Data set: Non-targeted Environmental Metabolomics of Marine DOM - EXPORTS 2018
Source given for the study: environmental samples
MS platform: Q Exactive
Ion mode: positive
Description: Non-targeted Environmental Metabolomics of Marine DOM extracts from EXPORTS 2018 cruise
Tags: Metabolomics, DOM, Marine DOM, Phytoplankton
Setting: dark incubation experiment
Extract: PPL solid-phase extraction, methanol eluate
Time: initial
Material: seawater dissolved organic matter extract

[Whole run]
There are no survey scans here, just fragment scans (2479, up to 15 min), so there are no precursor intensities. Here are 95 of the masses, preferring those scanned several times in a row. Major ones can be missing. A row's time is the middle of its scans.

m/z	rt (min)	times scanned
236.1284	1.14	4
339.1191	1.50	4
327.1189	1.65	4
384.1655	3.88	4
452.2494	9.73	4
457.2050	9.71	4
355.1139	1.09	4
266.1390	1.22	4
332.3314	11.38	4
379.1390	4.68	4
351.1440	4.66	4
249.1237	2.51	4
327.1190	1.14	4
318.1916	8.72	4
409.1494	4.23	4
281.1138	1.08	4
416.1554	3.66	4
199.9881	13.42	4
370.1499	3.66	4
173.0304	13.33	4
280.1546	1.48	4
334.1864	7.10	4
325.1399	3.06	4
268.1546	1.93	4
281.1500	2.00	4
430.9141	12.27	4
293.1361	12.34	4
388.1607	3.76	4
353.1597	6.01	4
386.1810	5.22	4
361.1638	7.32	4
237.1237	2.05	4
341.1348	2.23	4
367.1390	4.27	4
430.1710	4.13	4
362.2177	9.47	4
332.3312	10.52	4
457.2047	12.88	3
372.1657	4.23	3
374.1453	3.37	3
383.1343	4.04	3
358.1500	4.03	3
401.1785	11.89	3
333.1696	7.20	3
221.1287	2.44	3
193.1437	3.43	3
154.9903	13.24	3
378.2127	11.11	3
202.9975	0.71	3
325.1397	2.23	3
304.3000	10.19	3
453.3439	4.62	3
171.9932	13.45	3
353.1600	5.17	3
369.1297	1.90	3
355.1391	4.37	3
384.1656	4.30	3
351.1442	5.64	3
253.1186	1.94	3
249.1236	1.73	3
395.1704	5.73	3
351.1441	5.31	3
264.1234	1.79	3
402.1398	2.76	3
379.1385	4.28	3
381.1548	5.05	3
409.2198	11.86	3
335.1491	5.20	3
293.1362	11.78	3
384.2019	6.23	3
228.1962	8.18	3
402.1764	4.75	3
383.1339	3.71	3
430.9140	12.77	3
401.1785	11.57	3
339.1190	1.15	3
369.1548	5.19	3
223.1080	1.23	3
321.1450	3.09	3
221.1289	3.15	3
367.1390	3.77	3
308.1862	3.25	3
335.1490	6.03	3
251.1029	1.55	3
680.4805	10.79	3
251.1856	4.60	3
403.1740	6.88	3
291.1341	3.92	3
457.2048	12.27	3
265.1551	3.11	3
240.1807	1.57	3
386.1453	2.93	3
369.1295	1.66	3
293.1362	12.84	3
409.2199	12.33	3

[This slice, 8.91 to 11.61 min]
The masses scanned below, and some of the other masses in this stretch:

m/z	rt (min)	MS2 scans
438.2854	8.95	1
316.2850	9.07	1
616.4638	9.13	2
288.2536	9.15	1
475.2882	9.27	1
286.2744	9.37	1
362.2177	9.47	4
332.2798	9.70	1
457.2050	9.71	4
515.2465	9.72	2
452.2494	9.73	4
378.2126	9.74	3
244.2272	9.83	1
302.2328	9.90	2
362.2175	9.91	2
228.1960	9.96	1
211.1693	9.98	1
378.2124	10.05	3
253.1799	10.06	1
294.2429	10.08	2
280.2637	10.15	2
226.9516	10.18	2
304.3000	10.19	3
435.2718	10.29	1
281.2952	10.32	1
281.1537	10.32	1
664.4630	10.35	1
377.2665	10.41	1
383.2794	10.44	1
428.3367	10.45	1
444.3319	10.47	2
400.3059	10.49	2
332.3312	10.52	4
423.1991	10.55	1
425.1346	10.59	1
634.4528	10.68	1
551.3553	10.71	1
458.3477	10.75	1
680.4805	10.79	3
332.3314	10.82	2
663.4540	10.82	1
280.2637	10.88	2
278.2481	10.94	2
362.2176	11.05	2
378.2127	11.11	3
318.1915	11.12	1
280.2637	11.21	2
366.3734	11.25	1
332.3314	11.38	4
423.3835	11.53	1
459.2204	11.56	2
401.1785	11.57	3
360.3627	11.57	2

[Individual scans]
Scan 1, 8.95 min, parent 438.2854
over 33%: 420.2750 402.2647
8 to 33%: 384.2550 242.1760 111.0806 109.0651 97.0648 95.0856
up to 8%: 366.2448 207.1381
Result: The ion is C24H40NO6+.
Assigned peaks: 420.2750: C24H38NO5+ (loss of H2O); 402.2647: C24H36NO4+ (loss of 2 H2O); 242.1760: C13H24NO3+ (loss of C11H16O3); 207.1381: C13H19O2+; 111.0806: C7H11O+; 109.0651: C7H9O+; 97.0648: C6H9O+; 95.0856: C7H11+

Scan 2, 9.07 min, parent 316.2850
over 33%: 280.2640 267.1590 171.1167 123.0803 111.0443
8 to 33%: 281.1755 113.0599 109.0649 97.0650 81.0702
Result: Best ion formula, uncertain: C18H38NO3+.
Assigned peaks: 280.2640: C18H34NO+ (loss of 2 H2O); 113.0599: C6H9O2+; 111.0443: C6H7O2+; 109.0649: C7H9O+; 97.0650: C6H9O+; 81.0702: C6H9+

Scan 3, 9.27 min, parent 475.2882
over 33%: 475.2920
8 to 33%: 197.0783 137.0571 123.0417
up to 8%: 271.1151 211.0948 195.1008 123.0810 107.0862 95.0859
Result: Low-mass fragments fit 95.0859 C7H11+.

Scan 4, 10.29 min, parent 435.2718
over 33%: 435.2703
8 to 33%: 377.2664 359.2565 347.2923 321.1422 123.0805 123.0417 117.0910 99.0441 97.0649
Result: Best ion formula, uncertain: C23H40NaO6+.
Assigned peaks: 435.2703: C23H40NaO6+ precursor; 377.2664: C21H38NaO4+ (loss of C2H2O2); 359.2565: C21H36NaO3+ (loss of C2H4O3); 347.2923: C21H40NaO2+ (loss of C2O4); 123.0417: C5H8NaO2+; 117.0910: C6H13O2+; 99.0441: C5H7O2+; 97.0649: C6H9O+
Chance of each structure for C23H40O6 [M+Na]+: CCCCCCC(O)CC=CCCCCCCC(C(=O)OC)=C(O)C(=O)OCC, p=0.12; not listed, p=0.88

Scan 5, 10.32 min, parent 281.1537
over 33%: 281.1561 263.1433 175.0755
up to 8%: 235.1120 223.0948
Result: C19H21O2+; most likely C19H20O2 as [M+H]+. No structure assigned.
Assigned peaks: 281.1561: C19H21O2+ precursor; 263.1433: C19H19O+ (loss of H2O); 235.1120: C17H15O+ (loss of C2H6O); 175.0755: C11H11O2+ (loss of C8H10)

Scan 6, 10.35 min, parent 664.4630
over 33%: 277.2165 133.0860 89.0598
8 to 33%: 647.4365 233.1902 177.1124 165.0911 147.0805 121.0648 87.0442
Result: Level 3: related to the [M+NH4]+ ion of Nonoxynol-9, CCCCCCCCCc1ccc(OCCOCCOCCOCCOCCOCCOCCOCCOCCO)cc1, with +CH2O (+30.0106 Da). That gives C34H62O11 ([M+NH4]+). The link is tentative.
Assigned peaks: 647.4365: C34H63O11+ (loss of NH3); 277.2165: C18H29O2+; 177.1124: C8H17O4+; 165.0911: C10H13O2+; 147.0805: C10H11O+; 133.0860: C6H13O3+; 121.0648: C8H9O+; 89.0598: C4H9O2+; 87.0442: C4H7O2+

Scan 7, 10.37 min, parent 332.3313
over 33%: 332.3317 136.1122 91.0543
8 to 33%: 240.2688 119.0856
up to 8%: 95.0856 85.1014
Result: The ion is C23H42N+.
Assigned peaks: 332.3317: C23H42N+ precursor; 240.2688: C16H34N+ (loss of C7H8); 136.1122: C9H14N+ (loss of C14H28); 119.0856: C9H11+; 95.0856: C7H11+; 91.0543: C7H7+; 85.1014: C6H13+

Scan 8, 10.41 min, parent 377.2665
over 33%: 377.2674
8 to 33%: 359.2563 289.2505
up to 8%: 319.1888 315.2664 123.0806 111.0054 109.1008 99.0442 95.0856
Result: C21H38NaO4+; most likely C21H38O4 as [M+Na]+. No structure assigned.
Assigned peaks: 377.2674: C21H38NaO4+ precursor; 359.2563: C21H36NaO3+ (loss of H2O); 319.1888: C17H28NaO4+ (loss of C4H10); 315.2664: C20H36NaO+ (loss of CH2O3); 289.2505: C18H34NaO+ (loss of C3H4O3); 111.0054: C3H4NaO3+; 109.1008: C8H13+; 99.0442: C5H7O2+; 95.0856: C7H11+
Chance of each structure for C21H38O4 [M+Na]+: Rioprostil, CCCCC(C)(O)CC=CC1C(O)CC(=O)C1CCCCCCCO, p=0.12; CCCCC(CC)CC(C)=CC1(CC)CC(CC)C(CC(=O)O)OO1, p=0.06; not listed, p=0.82

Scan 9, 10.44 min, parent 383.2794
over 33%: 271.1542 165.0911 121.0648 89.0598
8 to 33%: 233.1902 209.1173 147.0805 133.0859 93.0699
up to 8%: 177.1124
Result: The ion is C22H39O5+.
Assigned peaks: 271.1542: C14H23O5+ (loss of C8H16); 233.1902: C16H25O+ (loss of C6H14O4); 209.1173: C12H17O3+ (loss of C10H22O2); 165.0911: C10H13O2+; 147.0805: C10H11O+; 121.0648: C8H9O+; 93.0699: C7H9+

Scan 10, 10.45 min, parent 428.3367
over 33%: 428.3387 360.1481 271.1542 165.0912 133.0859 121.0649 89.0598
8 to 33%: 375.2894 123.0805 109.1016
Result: C24H46NO5+; most likely C24H42O5 as [M+NH4]+. No structure assigned.
Assigned peaks: 428.3387: C24H46NO5+ precursor; 375.2894: C24H39O3+ (loss of 2 H2O + NH3); 271.1542: C14H23O5+ (loss of C10H23N); 165.0912: C10H13O2+; 121.0649: C8H9O+; 109.1016: C8H13+

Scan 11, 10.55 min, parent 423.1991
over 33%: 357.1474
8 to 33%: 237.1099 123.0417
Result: The ion is C20H32NaO8+. Another ion of the same compound would help confirm this. Some main peaks are unassigned, so the spectrum may be mixed.

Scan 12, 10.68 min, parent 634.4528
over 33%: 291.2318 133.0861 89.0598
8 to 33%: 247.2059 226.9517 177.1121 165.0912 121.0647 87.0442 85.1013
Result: The ion is C33H64NO10+. Likely class: Phenol ethers.
Assigned peaks: 291.2318: C19H31O2+; 247.2059: C17H27O+; 177.1121: C8H17O4+; 165.0912: C10H13O2+; 133.0861: C6H13O3+; 121.0647: C8H9O+; 89.0598: C4H9O2+; 87.0442: C4H7O2+; 85.1013: C6H13+

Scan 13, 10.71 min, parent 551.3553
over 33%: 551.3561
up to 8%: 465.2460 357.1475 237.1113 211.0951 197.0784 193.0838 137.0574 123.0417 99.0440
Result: C29H52NaO8+; most likely C29H52O8 as [M+Na]+. No structure assigned. Another ion of the same compound would help confirm this.
Assigned peaks: 551.3561: C29H52NaO8+ precursor; 465.2460: C23H38NaO8+ (loss of C6H14); 211.0951: C9H16NaO4+; 197.0784: C8H14NaO4+; 193.0838: C9H14NaO3+; 137.0574: C6H10NaO2+; 123.0417: C5H8NaO2+; 99.0440: C5H7O2+

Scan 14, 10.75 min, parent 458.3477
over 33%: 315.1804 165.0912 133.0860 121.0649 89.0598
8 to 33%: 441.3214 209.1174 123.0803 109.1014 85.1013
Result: The ion is C25H48NO6+.
Assigned peaks: 441.3214: C25H45O6+ (loss of NH3); 315.1804: C16H27O6+ (loss of C9H21N); 209.1174: C12H17O3+; 165.0912: C10H13O2+; 121.0649: C8H9O+; 109.1014: C8H13+; 85.1013: C6H13+

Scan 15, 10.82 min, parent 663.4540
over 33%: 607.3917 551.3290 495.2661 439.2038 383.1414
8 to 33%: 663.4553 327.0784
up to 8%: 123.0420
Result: C42H63O4P, seen as [M+H]+. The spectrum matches Tris(2,4-di-tert-butylphenyl)phosphate, c1cc(OP(=O)(Oc2ccc(C(C)(C)C)cc2C(C)(C)C)Oc2ccc(C(C)(C)C)cc2C(C)(C)C)c(C(C)(C)C)cc1C(C)(C)C (MSI level 2). Isomers are not excluded.
Assigned peaks: 663.4553: C42H64O4P+ precursor; 607.3917: C38H56O4P+ (loss of C4H8); 551.3290: C34H48O4P+ (loss of C8H16); 495.2661: C30H40O4P+ (loss of C12H24); 439.2038: C26H32O4P+; 383.1414: C22H24O4P+

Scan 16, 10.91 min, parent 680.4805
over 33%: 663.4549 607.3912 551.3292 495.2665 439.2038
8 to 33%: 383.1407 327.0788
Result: Elutes with scan 15, and together they fit one molecule, C42H63O4P, as [M+H]+ there and [M+NH4]+ here. Tris(2,4-di-tert-butylphenyl)phosphate, CC(C)(C)c1ccc(OP(=O)(Oc2ccc(C(C)(C)C)cc2C(C)(C)C)Oc2ccc(C(C)(C)C)cc2C(C)(C)C)c(C(C)(C)C)c1 or a close isomer (C42H63O4P, [M+NH4]+).
Assigned peaks: 663.4549: C42H64O4P+ (loss of NH3); 607.3912: C38H56O4P+ (loss of C4H11N); 551.3292: C34H48O4P+ (loss of C8H19N); 495.2665: C30H40O4P+ (loss of C12H27N); 439.2038: C26H32O4P+; 383.1407: C22H24O4P+; 327.0788: C18H16O4P+
Chance of each structure for C42H63O4P [M+NH4]+: Tris(2,4-di-tert-butylphenyl)phosphate, CC(C)(C)c1ccc(OP(=O)(Oc2ccc(C(C)(C)C)cc2C(C)(C)C)Oc2ccc(C(C)(C)C)cc2C(C)(C)C)c(C(C)(C)C)c1, p=0.42; not listed, p=0.58

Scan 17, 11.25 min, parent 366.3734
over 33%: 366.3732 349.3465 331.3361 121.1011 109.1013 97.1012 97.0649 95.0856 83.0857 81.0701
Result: C24H48NO+; most likely C24H47NO as [M+H]+. No structure assigned.
Assigned peaks: 366.3732: C24H48NO+ precursor; 349.3465: C24H45O+ (loss of NH3); 331.3361: C24H43+ (loss of H2O + NH3); 121.1011: C9H13+; 109.1013: C8H13+; 97.1012: C7H13+; 97.0649: C6H9O+; 95.0856: C7H11+; 83.0857: C6H11+; 81.0701: C6H9+

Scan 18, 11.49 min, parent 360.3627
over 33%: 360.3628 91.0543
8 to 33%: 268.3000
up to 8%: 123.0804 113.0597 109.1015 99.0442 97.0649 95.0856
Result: Cetalkonium, CCCCCCCCCCCCCCCC[N+](C)(C)Cc1ccccc1 or a close isomer (C25H46N, [M]+).
Assigned peaks: 360.3628: C25H46N+ precursor; 268.3000: C18H38N+ (loss of C7H8); 109.1015: C8H13+; 95.0856: C7H11+; 91.0543: C7H7+

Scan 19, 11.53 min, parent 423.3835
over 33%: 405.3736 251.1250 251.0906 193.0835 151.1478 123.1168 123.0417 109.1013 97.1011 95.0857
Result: The ion is C27H51O3+.
Assigned peaks: 405.3736: C27H49O2+ (loss of H2O); 151.1478: C11H19+; 123.1168: C9H15+; 109.1013: C8H13+; 97.1011: C7H13+; 95.0857: C7H11+

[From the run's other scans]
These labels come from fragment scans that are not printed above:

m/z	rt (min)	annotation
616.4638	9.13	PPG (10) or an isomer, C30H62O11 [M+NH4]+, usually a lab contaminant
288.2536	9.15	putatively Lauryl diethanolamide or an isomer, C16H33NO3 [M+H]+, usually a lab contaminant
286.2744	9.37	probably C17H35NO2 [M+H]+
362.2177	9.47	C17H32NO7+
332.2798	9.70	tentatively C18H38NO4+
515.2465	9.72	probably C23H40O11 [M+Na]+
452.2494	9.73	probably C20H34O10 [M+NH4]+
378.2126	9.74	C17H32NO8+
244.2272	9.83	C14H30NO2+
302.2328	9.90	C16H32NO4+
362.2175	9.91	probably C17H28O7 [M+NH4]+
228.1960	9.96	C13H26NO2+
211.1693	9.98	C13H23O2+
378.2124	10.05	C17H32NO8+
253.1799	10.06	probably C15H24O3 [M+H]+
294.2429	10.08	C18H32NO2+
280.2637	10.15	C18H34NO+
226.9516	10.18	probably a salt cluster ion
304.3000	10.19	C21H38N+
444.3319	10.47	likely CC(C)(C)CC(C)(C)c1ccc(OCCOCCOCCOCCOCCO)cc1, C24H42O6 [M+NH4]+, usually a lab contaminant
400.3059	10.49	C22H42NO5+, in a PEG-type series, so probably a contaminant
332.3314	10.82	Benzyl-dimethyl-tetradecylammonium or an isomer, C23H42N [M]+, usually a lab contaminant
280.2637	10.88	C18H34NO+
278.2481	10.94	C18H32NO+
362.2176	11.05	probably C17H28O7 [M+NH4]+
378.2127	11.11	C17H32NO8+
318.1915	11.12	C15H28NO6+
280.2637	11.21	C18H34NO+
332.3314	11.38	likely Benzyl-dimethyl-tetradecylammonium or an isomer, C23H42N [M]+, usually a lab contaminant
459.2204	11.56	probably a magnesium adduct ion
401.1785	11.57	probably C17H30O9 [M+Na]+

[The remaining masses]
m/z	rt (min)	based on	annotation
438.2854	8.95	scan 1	C24H40NO6+
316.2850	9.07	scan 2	tentatively C18H38NO3+
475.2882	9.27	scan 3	unknown
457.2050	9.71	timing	probably [M+Na]+ of the molecule that gives 452.2494 (C20H34O10)
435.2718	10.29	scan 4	tentatively C23H40NaO6+
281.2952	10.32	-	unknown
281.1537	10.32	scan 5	probably C19H20O2 [M+H]+
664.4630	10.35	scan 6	probably C34H62O11 [M+NH4]+, in a PEG-type series, so probably a contaminant
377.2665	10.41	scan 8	probably C21H38O4 [M+Na]+
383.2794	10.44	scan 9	C22H39O5+
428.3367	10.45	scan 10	probably C24H42O5 [M+NH4]+
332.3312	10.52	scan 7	C23H42N+
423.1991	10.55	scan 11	probably C20H32NaO8+ (the spectrum may be mixed)
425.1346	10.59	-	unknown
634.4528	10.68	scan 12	C33H64NO10+
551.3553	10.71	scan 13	probably C29H52O8 [M+Na]+
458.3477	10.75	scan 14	C25H48NO6+
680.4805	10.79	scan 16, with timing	probably [M+NH4]+ of the molecule that gives 663.4540 (putatively Tris(2,4-di-tert-butylphenyl)phosphate), usually a lab contaminant
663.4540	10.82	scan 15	putatively Tris(2,4-di-tert-butylphenyl)phosphate, C42H63O4P [M+H]+, usually a lab contaminant
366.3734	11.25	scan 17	probably C24H47NO [M+H]+
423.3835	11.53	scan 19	C27H51O3+
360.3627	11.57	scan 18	Cetalkonium or an isomer, C25H46N [M]+, usually a lab contaminant

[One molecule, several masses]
- At 9.73 min, 2 masses probably come from one molecule, C20H34O10: 452.2494 [M+NH4]+ and 457.2050 [M+Na]+.
- At 10.82 min, 2 masses probably come from one molecule, putatively Tris(2,4-di-tert-butylphenyl)phosphate (C42H63O4P), usually a lab contaminant: 663.4540 [M+H]+ and 680.4805 [M+NH4]+.